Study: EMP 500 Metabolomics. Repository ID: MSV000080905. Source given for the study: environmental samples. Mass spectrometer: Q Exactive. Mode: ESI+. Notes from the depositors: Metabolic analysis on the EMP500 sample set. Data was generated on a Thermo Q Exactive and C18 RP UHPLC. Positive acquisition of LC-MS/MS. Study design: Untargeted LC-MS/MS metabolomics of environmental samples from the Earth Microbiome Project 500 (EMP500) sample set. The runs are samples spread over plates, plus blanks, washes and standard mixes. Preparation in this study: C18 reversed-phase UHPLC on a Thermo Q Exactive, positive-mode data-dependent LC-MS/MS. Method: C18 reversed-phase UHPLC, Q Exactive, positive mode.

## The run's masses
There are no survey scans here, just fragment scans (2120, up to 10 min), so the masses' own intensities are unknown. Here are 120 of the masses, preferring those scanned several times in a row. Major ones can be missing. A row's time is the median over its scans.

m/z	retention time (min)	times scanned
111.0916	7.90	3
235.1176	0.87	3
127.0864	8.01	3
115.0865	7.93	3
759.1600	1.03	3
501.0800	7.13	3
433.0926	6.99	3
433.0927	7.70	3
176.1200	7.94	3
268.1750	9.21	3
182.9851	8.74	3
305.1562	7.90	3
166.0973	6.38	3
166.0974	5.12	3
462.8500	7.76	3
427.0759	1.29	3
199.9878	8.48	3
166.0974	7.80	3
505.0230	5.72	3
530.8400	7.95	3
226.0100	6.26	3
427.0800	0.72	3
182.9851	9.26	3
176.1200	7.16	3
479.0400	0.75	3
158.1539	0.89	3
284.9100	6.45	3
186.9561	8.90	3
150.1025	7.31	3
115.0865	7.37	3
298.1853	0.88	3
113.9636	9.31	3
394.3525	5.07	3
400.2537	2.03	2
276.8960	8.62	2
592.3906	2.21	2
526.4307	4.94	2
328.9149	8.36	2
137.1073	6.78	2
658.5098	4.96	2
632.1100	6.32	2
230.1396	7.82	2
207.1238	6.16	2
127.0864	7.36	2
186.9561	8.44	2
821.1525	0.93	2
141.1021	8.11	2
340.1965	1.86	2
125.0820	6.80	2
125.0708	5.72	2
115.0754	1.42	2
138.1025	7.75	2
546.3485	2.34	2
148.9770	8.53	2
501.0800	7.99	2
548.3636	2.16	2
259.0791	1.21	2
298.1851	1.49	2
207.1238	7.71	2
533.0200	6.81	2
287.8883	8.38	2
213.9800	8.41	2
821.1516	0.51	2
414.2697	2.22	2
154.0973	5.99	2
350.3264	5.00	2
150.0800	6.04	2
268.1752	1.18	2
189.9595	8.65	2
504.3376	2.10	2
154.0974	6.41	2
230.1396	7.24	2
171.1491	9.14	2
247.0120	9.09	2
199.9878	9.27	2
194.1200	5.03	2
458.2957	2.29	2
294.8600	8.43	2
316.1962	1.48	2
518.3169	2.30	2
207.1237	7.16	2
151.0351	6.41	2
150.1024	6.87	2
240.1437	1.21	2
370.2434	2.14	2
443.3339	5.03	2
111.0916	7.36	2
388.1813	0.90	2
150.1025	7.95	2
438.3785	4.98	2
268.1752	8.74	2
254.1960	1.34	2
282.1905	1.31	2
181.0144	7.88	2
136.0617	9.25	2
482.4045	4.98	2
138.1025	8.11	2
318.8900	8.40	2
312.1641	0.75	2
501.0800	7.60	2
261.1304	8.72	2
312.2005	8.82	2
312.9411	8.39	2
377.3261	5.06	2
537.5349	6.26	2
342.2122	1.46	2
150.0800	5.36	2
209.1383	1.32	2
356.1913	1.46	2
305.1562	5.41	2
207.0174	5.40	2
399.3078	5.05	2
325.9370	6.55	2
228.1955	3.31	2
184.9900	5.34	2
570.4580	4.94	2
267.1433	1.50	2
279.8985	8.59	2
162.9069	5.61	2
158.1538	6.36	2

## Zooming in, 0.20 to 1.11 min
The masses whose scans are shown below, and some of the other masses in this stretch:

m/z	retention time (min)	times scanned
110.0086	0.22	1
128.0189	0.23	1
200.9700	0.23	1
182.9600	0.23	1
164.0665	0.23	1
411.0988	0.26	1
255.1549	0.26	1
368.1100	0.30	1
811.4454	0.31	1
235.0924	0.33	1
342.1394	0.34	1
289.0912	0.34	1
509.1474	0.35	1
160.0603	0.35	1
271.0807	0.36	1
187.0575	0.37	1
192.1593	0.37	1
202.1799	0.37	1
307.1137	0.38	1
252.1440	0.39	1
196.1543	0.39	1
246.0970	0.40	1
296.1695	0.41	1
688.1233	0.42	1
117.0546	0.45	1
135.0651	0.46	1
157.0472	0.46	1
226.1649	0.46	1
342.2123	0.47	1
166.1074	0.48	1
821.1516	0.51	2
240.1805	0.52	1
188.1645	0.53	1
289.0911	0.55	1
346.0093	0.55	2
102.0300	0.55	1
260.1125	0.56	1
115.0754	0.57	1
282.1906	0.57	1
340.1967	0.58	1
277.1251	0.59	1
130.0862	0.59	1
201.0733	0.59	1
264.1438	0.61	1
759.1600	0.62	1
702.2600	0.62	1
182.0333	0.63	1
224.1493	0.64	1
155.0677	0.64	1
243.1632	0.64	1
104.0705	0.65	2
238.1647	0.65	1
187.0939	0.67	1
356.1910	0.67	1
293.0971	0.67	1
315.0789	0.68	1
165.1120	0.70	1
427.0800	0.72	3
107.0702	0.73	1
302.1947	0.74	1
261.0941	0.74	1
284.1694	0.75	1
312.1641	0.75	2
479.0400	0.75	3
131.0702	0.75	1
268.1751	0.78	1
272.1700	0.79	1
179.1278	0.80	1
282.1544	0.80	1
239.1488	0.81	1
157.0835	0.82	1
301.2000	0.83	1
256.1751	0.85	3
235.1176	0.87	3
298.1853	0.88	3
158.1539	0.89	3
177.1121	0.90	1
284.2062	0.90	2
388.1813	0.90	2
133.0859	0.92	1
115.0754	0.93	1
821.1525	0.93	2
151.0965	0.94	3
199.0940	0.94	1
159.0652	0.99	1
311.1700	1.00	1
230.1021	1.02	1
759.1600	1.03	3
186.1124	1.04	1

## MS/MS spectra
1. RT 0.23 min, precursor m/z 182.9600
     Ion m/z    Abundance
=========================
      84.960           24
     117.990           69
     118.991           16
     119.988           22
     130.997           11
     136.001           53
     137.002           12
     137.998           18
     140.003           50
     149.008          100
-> Formula: undetermined. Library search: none.

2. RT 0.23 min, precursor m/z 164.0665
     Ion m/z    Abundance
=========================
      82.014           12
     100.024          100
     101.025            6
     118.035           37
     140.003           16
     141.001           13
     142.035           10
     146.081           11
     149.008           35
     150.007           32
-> Reads as magnesium adduct ion (MgC6H10N3O+). Confidence 0.82.

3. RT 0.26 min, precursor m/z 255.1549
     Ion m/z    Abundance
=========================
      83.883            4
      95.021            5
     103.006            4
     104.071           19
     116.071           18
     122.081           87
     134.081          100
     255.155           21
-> Ion C9H23N2O6+, likely [M+H]+ of C9H22N2O6; structure open. Confidence 0.95.
Annotated peaks:
- 104.071: C4H10NO2+
- 116.071: C5H10NO2+
- 122.081: C4H12NO3+
- 134.081: C5H12NO3+
- 255.155: C9H23N2O6+ precursor
Ranked candidates for C9H22N2O6 [M+H]+:
- OCC(CO)(CO)NCNC(CO)(CO)CO (in silico): 21%
- not listed: 79%

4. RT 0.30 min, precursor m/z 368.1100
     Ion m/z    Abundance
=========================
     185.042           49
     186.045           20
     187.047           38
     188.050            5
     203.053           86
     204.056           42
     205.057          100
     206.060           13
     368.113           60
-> Formula candidates: C18H19NNaO6+ 0.40. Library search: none.

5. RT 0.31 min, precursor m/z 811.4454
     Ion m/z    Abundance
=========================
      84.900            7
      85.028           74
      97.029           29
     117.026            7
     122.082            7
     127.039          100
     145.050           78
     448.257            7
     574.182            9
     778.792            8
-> Ion C42H67O15+, likely [M+H]+ of C42H66O15; structure open. Confidence 0.72.
Annotated peaks:
- 85.028: C4H5O2+
- 97.029: C5H5O2+
- 127.039: C6H7O3+
- 145.050: C6H9O4+

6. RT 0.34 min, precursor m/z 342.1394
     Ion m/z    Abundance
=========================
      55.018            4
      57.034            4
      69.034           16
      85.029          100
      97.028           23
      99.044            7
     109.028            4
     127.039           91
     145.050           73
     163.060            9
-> Ion C12H24NO10+, likely [M+NH4]+ of C12H20O10; structure open. Confidence 0.99.
Annotated peaks:
- 55.018: C3H3O+
- 57.034: C3H5O+
- 69.034: C4H5O+
- 85.029: C4H5O2+
- 97.028: C5H5O2+
- 99.044: C5H7O2+
- 109.028: C6H5O2+
- 127.039: C6H7O3+
- 145.050: C6H9O4+
- 163.060: C6H11O5+
Ranked candidates for C12H20O10 [M+NH4]+:
- bis-fructose 2',1:2,1'-dianhydride, OCC1OC2(COC3(CO2)OC(CO)C(O)C3O)C(O)C1O: 11%
- OCC1OC(O)C(O)C(O)C1OC1OC2COC(C2O)C1O: 10%
- OCC1OC2OCC3(OCC(O)C(O)C3O)OC2C(O)C1O: 10%
- OCC1OC2OC3C(OC(CO)C(O)C3O)OC2C(O)C1O: 10%
- OCC1OC2OCC3(OC(CO)C(O)C3O)OC2C(O)C1O: 9%
- not listed: 50%

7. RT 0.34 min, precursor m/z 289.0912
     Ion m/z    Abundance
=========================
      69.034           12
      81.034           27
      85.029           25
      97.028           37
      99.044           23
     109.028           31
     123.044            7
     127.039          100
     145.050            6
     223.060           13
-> Comes out with scan 6, and together they fit one molecule, C12H20O10, as [M+NH4]+ there and [M+H-2H2O]+ here. That would make the ion C12H17O8+.
Annotated peaks:
- 69.034: C4H5O+
- 81.034: C5H5O+
- 85.029: C4H5O2+
- 97.028: C5H5O2+
- 99.044: C5H7O2+
- 109.028: C6H5O2+
- 123.044: C7H7O2+
- 127.039: C6H7O3+
- 145.050: C6H9O4+
- 223.060: C11H11O5+

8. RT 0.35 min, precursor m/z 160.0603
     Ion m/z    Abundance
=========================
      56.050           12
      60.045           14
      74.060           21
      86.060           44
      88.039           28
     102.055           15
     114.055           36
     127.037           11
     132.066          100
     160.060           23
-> Composition C6H10NO4+; not identified further. Confidence 1.00. Likely class: Carboxylic acids and derivatives. Possibly formed in the source.
Annotated peaks:
- 56.050: C3H6N+
- 60.045: C2H6NO+
- 74.060: C3H8NO+
- 86.060: C4H8NO+
- 88.039: C3H6NO2+
- 102.055: C4H8NO2+
- 114.055: C5H8NO2+
- 132.066: C5H10NO3+
- 160.060: C6H10NO4+ precursor

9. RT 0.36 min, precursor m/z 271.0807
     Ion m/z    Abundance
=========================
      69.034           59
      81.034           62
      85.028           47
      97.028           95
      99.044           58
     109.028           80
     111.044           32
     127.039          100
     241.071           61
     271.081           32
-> Composition C12H15O7+; not identified further. Confidence 0.99.
Annotated peaks:
- 69.034: C4H5O+
- 81.034: C5H5O+
- 85.028: C4H5O2+
- 97.028: C5H5O2+
- 99.044: C5H7O2+
- 109.028: C6H5O2+
- 111.044: C6H7O2+
- 127.039: C6H7O3+
- 241.071: C11H13O6+
- 271.081: C12H15O7+ precursor

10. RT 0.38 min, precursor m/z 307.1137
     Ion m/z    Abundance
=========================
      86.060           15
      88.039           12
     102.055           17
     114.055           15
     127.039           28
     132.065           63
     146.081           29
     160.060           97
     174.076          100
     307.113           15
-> Ion C11H19N2O8+, likely [M+H]+ of C11H18N2O8; structure open. Confidence 0.98.
Annotated peaks:
- 86.060: C4H8NO+
- 88.039: C3H6NO2+
- 102.055: C4H8NO2+
- 114.055: C5H8NO2+
- 127.039: C6H7O3+
- 132.065: C5H10NO3+
- 146.081: C6H12NO3+
- 160.060: C6H10NO4+
- 174.076: C7H12NO4+
- 307.113: C11H19N2O8+ precursor
Ranked candidates for C11H18N2O8 [M+H]+:
- CC(C(=O)O)N(CCN(CC(=O)O)CC(=O)O)CC(=O)O: 14%
- COC(=O)CN(CCN(CC(=O)O)CC(=O)O)CC(=O)O (in silico): 4%
- CC(CN(CC(=O)O)CC(=O)O)N(CC(=O)O)CC(=O)O: 3%
- not listed: 79%

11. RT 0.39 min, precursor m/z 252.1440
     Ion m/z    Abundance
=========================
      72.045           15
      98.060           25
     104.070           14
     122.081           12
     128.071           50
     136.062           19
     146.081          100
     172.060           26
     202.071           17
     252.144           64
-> Ion C10H22NO6+, likely [M+H]+ of C10H21NO6; structure open. Confidence 0.95.
Annotated peaks:
- 72.045: C3H6NO+
- 98.060: C5H8NO+
- 104.070: C4H10NO2+
- 122.081: C4H12NO3+
- 128.071: C6H10NO2+
- 146.081: C6H12NO3+
- 172.060: C7H10NO4+
- 252.144: C10H22NO6+ precursor

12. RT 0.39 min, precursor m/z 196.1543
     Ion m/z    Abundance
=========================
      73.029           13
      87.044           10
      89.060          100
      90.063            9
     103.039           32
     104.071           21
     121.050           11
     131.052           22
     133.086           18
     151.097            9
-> Composition C8H22NO4+; not identified further. Confidence 0.98.
Annotated peaks:
- 73.029: C3H5O2+
- 87.044: C4H7O2+
- 89.060: C4H9O2+
- 103.039: C4H7O3+
- 151.097: C6H15O4+

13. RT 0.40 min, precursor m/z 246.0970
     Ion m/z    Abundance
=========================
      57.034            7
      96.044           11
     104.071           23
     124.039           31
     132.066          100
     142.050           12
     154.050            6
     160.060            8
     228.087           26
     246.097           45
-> Composition C10H16NO6+; not identified further. Confidence 0.99.
Annotated peaks:
- 57.034: C3H5O+
- 96.044: C5H6NO+
- 104.071: C4H10NO2+
- 124.039: C6H6NO2+
- 132.066: C5H10NO3+
- 142.050: C6H8NO3+
- 154.050: C7H8NO3+
- 160.060: C6H10NO4+
- 228.087: C10H14NO5+
- 246.097: C10H16NO6+ precursor

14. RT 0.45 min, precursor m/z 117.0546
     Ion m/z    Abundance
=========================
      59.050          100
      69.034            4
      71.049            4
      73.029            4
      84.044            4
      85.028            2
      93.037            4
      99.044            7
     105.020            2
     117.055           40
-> Composition C5H9O3+; not identified further. Confidence 1.00.
Annotated peaks:
- 59.050: C3H7O+
- 69.034: C4H5O+
- 99.044: C5H7O2+
- 117.055: C5H9O3+ precursor

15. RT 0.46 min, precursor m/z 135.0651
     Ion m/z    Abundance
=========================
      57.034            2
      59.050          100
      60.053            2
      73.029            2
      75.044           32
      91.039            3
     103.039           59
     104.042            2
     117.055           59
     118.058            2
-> Ion C5H11O4+, likely [M+H]+ of C5H10O4; structure open. Confidence 0.99. Likely class: Carboxylic acids and derivatives.
Annotated peaks:
- 59.050: C3H7O+
- 75.044: C3H7O2+
- 103.039: C4H7O3+
- 117.055: C5H9O3+

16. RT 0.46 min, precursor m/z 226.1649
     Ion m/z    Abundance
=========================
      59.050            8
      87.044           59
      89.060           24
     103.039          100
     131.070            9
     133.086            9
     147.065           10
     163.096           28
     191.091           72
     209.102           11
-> Ion C9H24NO5+, likely [M+NH4]+ of C9H20O5; structure open. Confidence 0.96.
Annotated peaks:
- 59.050: C3H7O+
- 87.044: C4H7O2+
- 89.060: C4H9O2+
- 103.039: C4H7O3+
- 131.070: C6H11O3+
- 163.096: C7H15O4+
Ranked candidates for C9H20O5 [M+NH4]+:
- COCCOCCOCCOCCO: 27%
- 1,1-dimethoxy-2-[2-(2-methoxyethoxy)ethoxy]ethane, COCCOCCOCC(OC)OC: 14%
- 3-[2-[2-(2-hydroxyethoxy)ethoxy]ethoxy]propan-1-ol, OCCCOCCOCCOCCO (in silico): 3%
- not listed: 56%

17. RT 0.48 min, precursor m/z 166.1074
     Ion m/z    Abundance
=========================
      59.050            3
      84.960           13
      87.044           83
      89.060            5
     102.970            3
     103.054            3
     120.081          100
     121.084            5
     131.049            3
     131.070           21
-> Ion C6H16NO4+, likely [M+NH4]+ of C6H12O4; structure open. Some main peaks are unassigned, so the spectrum may be mixed.

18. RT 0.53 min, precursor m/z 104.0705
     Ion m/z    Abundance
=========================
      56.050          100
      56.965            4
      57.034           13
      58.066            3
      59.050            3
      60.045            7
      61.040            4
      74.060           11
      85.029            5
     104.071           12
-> Composition C4H10NO2+; not identified further. Confidence 1.00.
Annotated peaks:
- 56.050: C3H6N+
- 57.034: C3H5O+
- 60.045: C2H6NO+
- 74.060: C3H8NO+
- 104.071: C4H10NO2+ precursor

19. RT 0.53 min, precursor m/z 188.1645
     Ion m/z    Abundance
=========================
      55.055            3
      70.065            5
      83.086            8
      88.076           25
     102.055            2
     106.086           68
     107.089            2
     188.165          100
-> Ion C10H22NO2+, likely [M+H]+ of C10H21NO2; structure open. Confidence 0.99. Likely class: Organonitrogen compounds.
Annotated peaks:
- 70.065: C4H8N+
- 83.086: C6H11+
- 88.076: C4H10NO+
- 106.086: C4H12NO2+
- 188.165: C10H22NO2+ precursor
Ranked candidates for C10H21NO2 [M+H]+:
- Cyclohexyldiethanolamine, OCCN(CCO)C1CCCCC1: 39%
- not listed: 61%

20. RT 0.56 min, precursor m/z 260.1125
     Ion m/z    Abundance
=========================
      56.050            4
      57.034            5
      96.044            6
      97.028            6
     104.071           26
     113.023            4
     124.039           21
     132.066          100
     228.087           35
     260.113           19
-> Best ion formula, uncertain: C11H18NO6+. Confidence 0.69.
Annotated peaks:
- 57.034: C3H5O+
- 96.044: C5H6NO+
- 97.028: C5H5O2+
- 104.071: C4H10NO2+
- 113.023: C5H5O3+
- 124.039: C6H6NO2+
- 132.066: C5H10NO3+
- 228.087: C10H14NO5+
- 260.113: C11H18NO6+ precursor

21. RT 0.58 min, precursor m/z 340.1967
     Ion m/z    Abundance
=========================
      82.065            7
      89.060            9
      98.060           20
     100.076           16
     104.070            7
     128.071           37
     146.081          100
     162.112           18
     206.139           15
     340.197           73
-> Composition C14H30NO8+; not identified further. Confidence 0.97.
Annotated peaks:
- 82.065: C5H8N+
- 89.060: C4H9O2+
- 98.060: C5H8NO+
- 100.076: C5H10NO+
- 104.070: C4H10NO2+
- 128.071: C6H10NO2+
- 146.081: C6H12NO3+
- 162.112: C7H16NO3+
- 206.139: C9H20NO4+
- 340.197: C14H30NO8+ precursor

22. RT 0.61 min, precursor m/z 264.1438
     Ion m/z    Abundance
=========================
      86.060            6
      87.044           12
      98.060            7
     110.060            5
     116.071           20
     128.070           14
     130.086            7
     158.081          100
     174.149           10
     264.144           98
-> Composition C11H22NO6+; not identified further. Confidence 0.99.
Annotated peaks:
- 86.060: C4H8NO+
- 87.044: C4H7O2+
- 98.060: C5H8NO+
- 110.060: C6H8NO+
- 116.071: C5H10NO2+
- 128.070: C6H10NO2+
- 130.086: C6H12NO2+
- 158.081: C7H12NO3+
- 174.149: C9H20NO2+
- 264.144: C11H22NO6+ precursor

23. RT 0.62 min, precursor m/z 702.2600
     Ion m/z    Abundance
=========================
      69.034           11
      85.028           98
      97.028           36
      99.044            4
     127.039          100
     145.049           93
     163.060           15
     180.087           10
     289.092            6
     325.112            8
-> Formula candidates: C31H44NO17+ 0.90. If right, neutral C31H40O17, [M+NH4]+. If C31H44NO17+: assigned ions: 325.112 C12H21O10+, 289.092 C12H17O8+, 180.087 C6H14NO5+, 163.060 C6H11O5+, 145.049 C6H9O4+, 127.039 C6H7O3+, 99.044 C5H7O2+, 97.028 C5H5O2+, 85.028 C4H5O2+, 69.034 C4H5O+. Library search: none.

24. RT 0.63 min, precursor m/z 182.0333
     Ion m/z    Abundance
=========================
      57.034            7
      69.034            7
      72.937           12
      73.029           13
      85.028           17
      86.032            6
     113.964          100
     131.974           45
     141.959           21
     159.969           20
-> Low-mass fragments fit 73.029 C3H5O2+. Formula: undetermined. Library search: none.

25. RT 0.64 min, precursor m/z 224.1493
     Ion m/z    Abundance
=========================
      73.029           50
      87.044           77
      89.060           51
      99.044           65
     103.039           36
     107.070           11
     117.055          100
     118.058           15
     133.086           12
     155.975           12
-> Ion C9H22NO5+, likely [M+NH4]+ of C9H18O5; structure open. Confidence 0.99.
Annotated peaks:
- 73.029: C3H5O2+
- 87.044: C4H7O2+
- 89.060: C4H9O2+
- 99.044: C5H7O2+
- 103.039: C4H7O3+
- 107.070: C4H11O3+
- 117.055: C5H9O3+

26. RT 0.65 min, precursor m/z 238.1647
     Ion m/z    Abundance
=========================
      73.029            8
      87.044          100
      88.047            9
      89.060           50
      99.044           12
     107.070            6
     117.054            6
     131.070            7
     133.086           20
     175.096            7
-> Composition C10H24NO5+; not identified further. Confidence 0.99. Likely class: Organooxygen compounds.
Annotated peaks:
- 73.029: C3H5O2+
- 87.044: C4H7O2+
- 89.060: C4H9O2+
- 99.044: C5H7O2+
- 107.070: C4H11O3+
- 117.054: C5H9O3+
- 175.096: C8H15O4+
Ranked candidates:
- 15-Crown-5, C1COCCOCCOCCOCCO1 as [M+NH4]+: 18%
- 2-[2-[2-(2-ethenoxyethoxy)ethoxy]ethoxy]ethanol, C=COCCOCCOCCOCCO as [M+NH4]+: 17%
- 2-[2-[2-[2-(2-aminoethoxy)ethoxy]ethoxy]ethoxy]ethanol, NCCOCCOCCOCCOCCO as [M+H]+: 10%
- not listed: 55%

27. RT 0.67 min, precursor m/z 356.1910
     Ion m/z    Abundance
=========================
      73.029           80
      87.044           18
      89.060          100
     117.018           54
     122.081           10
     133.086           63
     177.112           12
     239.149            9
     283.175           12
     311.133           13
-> Ion C14H30NO9+, likely [M+NH4]+ of C14H26O9; structure open. Confidence 0.75.
Annotated peaks:
- 73.029: C3H5O2+
- 87.044: C4H7O2+
- 89.060: C4H9O2+
- 117.018: C4H5O4+
- 177.112: C8H17O4+
- 239.149: C10H23O6+
- 283.175: C12H27O7+
- 311.133: C12H23O9+
Ranked candidates for C14H26O9 [M+NH4]+:
- O=C(O)CCOCCOCCOCCOCCOCCC(=O)O: 10%
- not listed: 90%

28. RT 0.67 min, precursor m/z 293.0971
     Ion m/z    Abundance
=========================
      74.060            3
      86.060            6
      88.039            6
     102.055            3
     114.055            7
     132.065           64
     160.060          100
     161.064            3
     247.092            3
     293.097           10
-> EDTA, C10H16N2O8, [M+H]+, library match (level 2). SMILES O=C(O)CN(CCN(CC(=O)O)CC(=O)O)CC(=O)O. Belongs to Organic acids and derivatives / Carboxylic acids and derivatives.
Annotated peaks:
- 74.060: C3H8NO+
- 86.060: C4H8NO+
- 88.039: C3H6NO2+
- 102.055: C4H8NO2+
- 114.055: C5H8NO2+
- 132.065: C5H10NO3+
- 160.060: C6H10NO4+ (piece *CCN(CC(=O)O)CC(=O)O)
- 247.092: C9H15N2O6+
- 293.097: C10H17N2O8+ precursor

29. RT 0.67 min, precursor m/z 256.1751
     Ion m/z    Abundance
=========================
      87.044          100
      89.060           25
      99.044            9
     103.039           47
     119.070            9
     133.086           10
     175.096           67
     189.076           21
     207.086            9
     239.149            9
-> Ion C10H26NO6+, likely [M+NH4]+ of C10H22O6; structure open. Confidence 0.94.
Annotated peaks:
- 87.044: C4H7O2+
- 89.060: C4H9O2+
- 99.044: C5H7O2+
- 103.039: C4H7O3+
- 119.070: C5H11O3+
- 175.096: C8H15O4+
- 239.149: C10H23O6+

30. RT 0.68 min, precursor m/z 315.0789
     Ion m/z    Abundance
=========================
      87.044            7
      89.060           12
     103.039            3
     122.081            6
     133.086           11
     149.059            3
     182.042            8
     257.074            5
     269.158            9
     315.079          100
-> Appears at about the same time as scan 28, and the two masses fit one molecule, C10H16N2O8, as [M+H]+ there and [M+Na]+ here. [M+Na]+ of C10H16N2O8; best candidate, uncertain: EDTA, O=C(O)CN(CCN(CC(=O)O)CC(=O)O)CC(=O)O. This ion alone may not settle the call. Confidence 0.62.
Annotated peaks:
- 87.044: C4H7O2+
- 89.060: C4H9O2+
- 103.039: C4H7O3+
- 122.081: C4H12NO3+
- 149.059: C9H9O2+
- 182.042: C6H9NNaO4+
- 257.074: C8H14N2NaO6+
- 315.079: C10H16N2NaO8+ precursor

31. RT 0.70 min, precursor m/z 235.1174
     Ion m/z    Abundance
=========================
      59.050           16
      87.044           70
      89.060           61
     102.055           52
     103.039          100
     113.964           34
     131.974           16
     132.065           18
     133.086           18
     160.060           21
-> Best ion formula, uncertain: C10H19O6+. Confidence 0.77.
Annotated peaks:
- 59.050: C3H7O+
- 87.044: C4H7O2+
- 89.060: C4H9O2+
- 103.039: C4H7O3+
Ranked candidates:
- O=C1COCCOCCOCCOCCO1 as [M+H]+ (in silico): 11%
- O=C(CO)OCCOCCOCCOCCO as [M+H-H2O]+: 3%
- not listed: 86%

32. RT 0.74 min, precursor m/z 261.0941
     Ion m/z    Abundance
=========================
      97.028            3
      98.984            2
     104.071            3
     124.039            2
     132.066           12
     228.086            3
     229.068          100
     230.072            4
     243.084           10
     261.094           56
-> Ion C9H18NaO7+, likely [M+Na]+ of C9H18O7; structure open. Confidence 0.98.
Annotated peaks:
- 229.068: C8H14NaO6+
- 243.084: C9H16NaO6+
- 261.094: C9H18NaO7+ precursor

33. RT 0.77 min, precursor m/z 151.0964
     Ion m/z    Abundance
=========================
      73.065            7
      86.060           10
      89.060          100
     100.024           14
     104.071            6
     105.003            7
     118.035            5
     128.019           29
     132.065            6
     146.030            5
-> Ion C6H15O4+, likely [M+H]+ of C6H14O4; structure open. Confidence 0.94.
Annotated peaks:
- 73.065: C4H9O+
- 89.060: C4H9O2+
Ranked candidates for C6H14O4 [M+H]+:
- Triethylene glycol, OCCOCCOCCO: 55%
- not listed: 45%

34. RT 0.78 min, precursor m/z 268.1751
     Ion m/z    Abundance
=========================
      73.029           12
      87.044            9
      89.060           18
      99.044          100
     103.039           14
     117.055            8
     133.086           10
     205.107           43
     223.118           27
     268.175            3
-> Ion C11H26NO6+, likely [M+NH4]+ of C11H22O6; structure open. Confidence 0.92.
Annotated peaks:
- 73.029: C3H5O2+
- 87.044: C4H7O2+
- 89.060: C4H9O2+
- 99.044: C5H7O2+
- 103.039: C4H7O3+
- 117.055: C5H9O3+
- 205.107: C9H17O5+
- 223.118: C9H19O6+
- 268.175: C11H26NO6+ precursor

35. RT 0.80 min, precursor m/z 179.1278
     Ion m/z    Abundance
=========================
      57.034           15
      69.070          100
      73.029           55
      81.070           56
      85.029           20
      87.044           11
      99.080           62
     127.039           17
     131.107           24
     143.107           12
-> Ion C8H19O4+, likely [M+H]+ of C8H18O4; structure open. Confidence 0.99.
Annotated peaks:
- 57.034: C3H5O+
- 69.070: C5H9+
- 73.029: C3H5O2+
- 81.070: C6H9+
- 85.029: C4H5O2+
- 87.044: C4H7O2+
- 99.080: C6H11O+
- 131.107: C7H15O2+
- 143.107: C8H15O2+
Ranked candidates for C8H18O4 [M+H]+:
- 2-ethyl-2-(2-hydroxyethoxymethyl)propane-1,3-diol, CCC(CO)(CO)COCCO: 12%
- not listed: 88%

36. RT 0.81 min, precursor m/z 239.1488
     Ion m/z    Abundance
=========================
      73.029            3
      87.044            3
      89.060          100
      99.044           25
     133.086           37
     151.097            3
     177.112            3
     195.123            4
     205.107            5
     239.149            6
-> Composition C10H23O6+; not identified further. Confidence 1.00. Likely class: Organooxygen compounds.
Annotated peaks:
- 89.060: C4H9O2+
- 99.044: C5H7O2+
- 195.123: C8H19O5+
- 205.107: C9H17O5+
- 239.149: C10H23O6+ precursor

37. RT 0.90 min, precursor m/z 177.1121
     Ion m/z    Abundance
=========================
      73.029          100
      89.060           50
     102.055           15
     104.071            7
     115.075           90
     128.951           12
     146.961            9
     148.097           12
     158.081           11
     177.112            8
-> Composition C8H17O4+; not identified further. Confidence 1.00.
Annotated peaks:
- 73.029: C3H5O2+
- 89.060: C4H9O2+
- 115.075: C6H11O2+
- 177.112: C8H17O4+ precursor

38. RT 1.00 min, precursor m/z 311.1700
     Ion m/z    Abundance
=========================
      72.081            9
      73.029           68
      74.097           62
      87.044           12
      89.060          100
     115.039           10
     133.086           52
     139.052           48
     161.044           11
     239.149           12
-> Ion C13H27O8+, likely [M+H]+ of C13H26O8; structure open. Confidence 0.91.
Annotated peaks:
- 73.029: C3H5O2+
- 87.044: C4H7O2+
- 89.060: C4H9O2+
- 115.039: C5H7O3+
- 161.044: C6H9O5+
- 239.149: C10H23O6+
Ranked candidates for C13H26O8 [M+H]+:
- O=COCCOCCOCCOCCOCCOCCO: 54%
- O=C(O)CCOCCOCCOCCOCCOCCO: 3%
- not listed: 43%

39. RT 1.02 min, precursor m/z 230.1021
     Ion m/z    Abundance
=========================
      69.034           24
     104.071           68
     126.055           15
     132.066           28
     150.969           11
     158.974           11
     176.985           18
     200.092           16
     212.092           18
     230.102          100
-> Composition C10H16NO5+; not identified further. Confidence 0.99.
Annotated peaks:
- 69.034: C4H5O+
- 104.071: C4H10NO2+
- 126.055: C6H8NO2+
- 132.066: C5H10NO3+
- 200.092: C9H14NO4+
- 212.092: C10H14NO4+
- 230.102: C10H16NO5+ precursor

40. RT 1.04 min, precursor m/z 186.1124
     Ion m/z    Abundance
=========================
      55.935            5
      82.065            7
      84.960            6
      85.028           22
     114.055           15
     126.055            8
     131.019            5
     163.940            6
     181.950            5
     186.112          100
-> Ion C9H16NO3+, likely [M+H]+ of C9H15NO3; structure open. Confidence 0.90.
Annotated peaks:
- 82.065: C5H8N+
- 85.028: C4H5O2+
- 114.055: C5H8NO2+
- 126.055: C6H8NO2+
- 186.112: C9H16NO3+ precursor
Ranked candidates for C9H15NO3 [M+H]+:
- Ecgonine, CN1C2CCC1C(C(=O)O)C(O)C2: 8%
- 2-[(3-hydroxypiperidin-1-yl)methyl]prop-2-enoic acid, C=C(CN1CCCC(O)C1)C(=O)O: 4%
- not listed: 88%

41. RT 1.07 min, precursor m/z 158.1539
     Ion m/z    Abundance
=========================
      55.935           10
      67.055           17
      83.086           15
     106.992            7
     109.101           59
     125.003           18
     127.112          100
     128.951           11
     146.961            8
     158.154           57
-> Composition C9H20NO+; not identified further. Confidence 0.94.
Annotated peaks:
- 67.055: C5H7+
- 83.086: C6H11+
- 109.101: C8H13+
- 127.112: C8H15O+
- 158.154: C9H20NO+ precursor

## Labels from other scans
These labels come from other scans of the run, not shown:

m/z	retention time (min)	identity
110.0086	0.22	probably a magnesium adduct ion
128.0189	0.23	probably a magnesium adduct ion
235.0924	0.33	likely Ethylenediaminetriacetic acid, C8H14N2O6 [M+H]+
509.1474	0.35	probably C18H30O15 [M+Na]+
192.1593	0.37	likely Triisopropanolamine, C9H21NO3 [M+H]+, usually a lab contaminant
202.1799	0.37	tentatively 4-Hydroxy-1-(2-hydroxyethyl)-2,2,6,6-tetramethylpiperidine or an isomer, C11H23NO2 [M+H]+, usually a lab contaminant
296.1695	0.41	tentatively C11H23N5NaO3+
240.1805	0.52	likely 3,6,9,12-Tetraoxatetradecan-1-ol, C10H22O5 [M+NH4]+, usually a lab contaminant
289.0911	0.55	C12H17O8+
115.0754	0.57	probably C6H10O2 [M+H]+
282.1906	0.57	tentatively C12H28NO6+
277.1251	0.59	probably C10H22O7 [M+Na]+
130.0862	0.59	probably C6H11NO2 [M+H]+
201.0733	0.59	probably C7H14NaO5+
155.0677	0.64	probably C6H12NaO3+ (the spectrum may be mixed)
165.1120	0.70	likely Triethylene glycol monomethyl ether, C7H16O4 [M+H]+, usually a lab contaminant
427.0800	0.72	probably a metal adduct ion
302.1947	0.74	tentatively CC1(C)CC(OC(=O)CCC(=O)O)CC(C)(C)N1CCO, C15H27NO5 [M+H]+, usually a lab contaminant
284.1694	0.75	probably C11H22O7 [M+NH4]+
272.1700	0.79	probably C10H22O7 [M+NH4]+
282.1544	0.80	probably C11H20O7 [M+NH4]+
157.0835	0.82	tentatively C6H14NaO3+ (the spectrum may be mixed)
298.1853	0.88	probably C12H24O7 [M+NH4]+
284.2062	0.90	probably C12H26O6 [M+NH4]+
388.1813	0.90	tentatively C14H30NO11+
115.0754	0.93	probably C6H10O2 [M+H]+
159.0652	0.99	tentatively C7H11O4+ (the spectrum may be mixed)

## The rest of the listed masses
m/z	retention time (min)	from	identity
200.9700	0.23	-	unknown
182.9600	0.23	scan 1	unknown
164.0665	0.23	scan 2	probably a magnesium adduct ion
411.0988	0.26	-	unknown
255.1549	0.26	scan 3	probably C9H22N2O6 [M+H]+
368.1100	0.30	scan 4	unknown
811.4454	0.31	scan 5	probably C42H66O15 [M+H]+
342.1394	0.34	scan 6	probably C12H20O10 [M+NH4]+
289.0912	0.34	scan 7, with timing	probably [M+H-2H2O]+ of the molecule that gives 342.1394 (C12H20O10)
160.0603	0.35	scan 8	C6H10NO4+
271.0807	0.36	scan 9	C12H15O7+
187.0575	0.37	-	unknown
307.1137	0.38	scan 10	probably C11H18N2O8 [M+H]+
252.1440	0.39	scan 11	probably C10H21NO6 [M+H]+
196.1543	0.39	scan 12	C8H22NO4+
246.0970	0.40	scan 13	C10H16NO6+
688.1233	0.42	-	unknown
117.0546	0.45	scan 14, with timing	probably [M+H-H2O]+ of the molecule that gives 135.0651 (C5H10O4)
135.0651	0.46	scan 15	probably C5H10O4 [M+H]+
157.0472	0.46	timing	probably [M+Na]+ of the molecule that gives 135.0651 (C5H10O4)
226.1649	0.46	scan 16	probably C9H20O5 [M+NH4]+
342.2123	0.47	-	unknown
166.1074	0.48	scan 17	probably C6H12O4 [M+NH4]+ (the spectrum may be mixed)
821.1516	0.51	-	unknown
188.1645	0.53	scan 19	probably C10H21NO2 [M+H]+
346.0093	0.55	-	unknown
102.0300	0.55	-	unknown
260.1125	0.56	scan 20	tentatively C11H18NO6+
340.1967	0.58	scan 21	C14H30NO8+
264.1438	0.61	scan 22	C11H22NO6+
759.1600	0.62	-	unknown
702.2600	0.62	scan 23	unknown
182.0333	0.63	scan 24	unknown
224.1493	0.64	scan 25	probably C9H18O5 [M+NH4]+
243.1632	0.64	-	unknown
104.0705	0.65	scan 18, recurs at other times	C4H10NO2+ (perhaps background, or a peak's tail)
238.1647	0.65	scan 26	C10H24NO5+
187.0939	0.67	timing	probably [M+Na]+ of the molecule that gives 165.1120 (likely Triethylene glycol monomethyl ether), usually a lab contaminant
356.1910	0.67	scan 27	probably C14H26O9 [M+NH4]+
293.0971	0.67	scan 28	putatively EDTA, C10H16N2O8 [M+H]+, usually a lab contaminant
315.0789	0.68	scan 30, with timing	probably [M+Na]+ of the molecule that gives 293.0971 (putatively EDTA), usually a lab contaminant
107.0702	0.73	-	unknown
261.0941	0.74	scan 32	probably C9H18O7 [M+Na]+
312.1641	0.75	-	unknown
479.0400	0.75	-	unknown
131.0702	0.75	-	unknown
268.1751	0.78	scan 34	probably C11H22O6 [M+NH4]+
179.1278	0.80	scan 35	probably C8H18O4 [M+H]+
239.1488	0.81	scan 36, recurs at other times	C10H23O6+ (perhaps background, or a peak's tail)
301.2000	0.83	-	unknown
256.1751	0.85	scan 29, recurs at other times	probably C10H22O6 [M+NH4]+ (perhaps background, or a peak's tail)
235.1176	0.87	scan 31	tentatively C10H19O6+
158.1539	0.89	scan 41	C9H20NO+
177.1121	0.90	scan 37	C8H17O4+
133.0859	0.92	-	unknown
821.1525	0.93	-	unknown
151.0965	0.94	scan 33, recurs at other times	probably C6H14O4 [M+H]+ (perhaps background, or a peak's tail)
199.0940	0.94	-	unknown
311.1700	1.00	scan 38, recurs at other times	probably C13H26O8 [M+H]+ (perhaps background, or a peak's tail)
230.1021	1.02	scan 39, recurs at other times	C10H16NO5+ (perhaps background, or a peak's tail)
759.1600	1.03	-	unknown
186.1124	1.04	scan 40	probably C9H15NO3 [M+H]+

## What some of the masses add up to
- At 0.34 min, 2 masses probably come from one molecule, C12H20O10: 342.1394 [M+NH4]+ and 289.0912 [M+H-2H2O]+.
- At 0.46 min, 3 masses probably come from one molecule, C5H10O4: 135.0651 [M+H]+, 157.0472 [M+Na]+ and 117.0546 [M+H-H2O]+.
- At 0.67 min, 2 masses probably come from one molecule, putatively EDTA (C10H16N2O8), usually a lab contaminant: 293.0971 [M+H]+ and 315.0789 [M+Na]+.
- At 0.70 min, 2 masses probably come from one molecule, likely Triethylene glycol monomethyl ether (C7H16O4), usually a lab contaminant: 165.1120 [M+H]+ and 187.0939 [M+Na]+.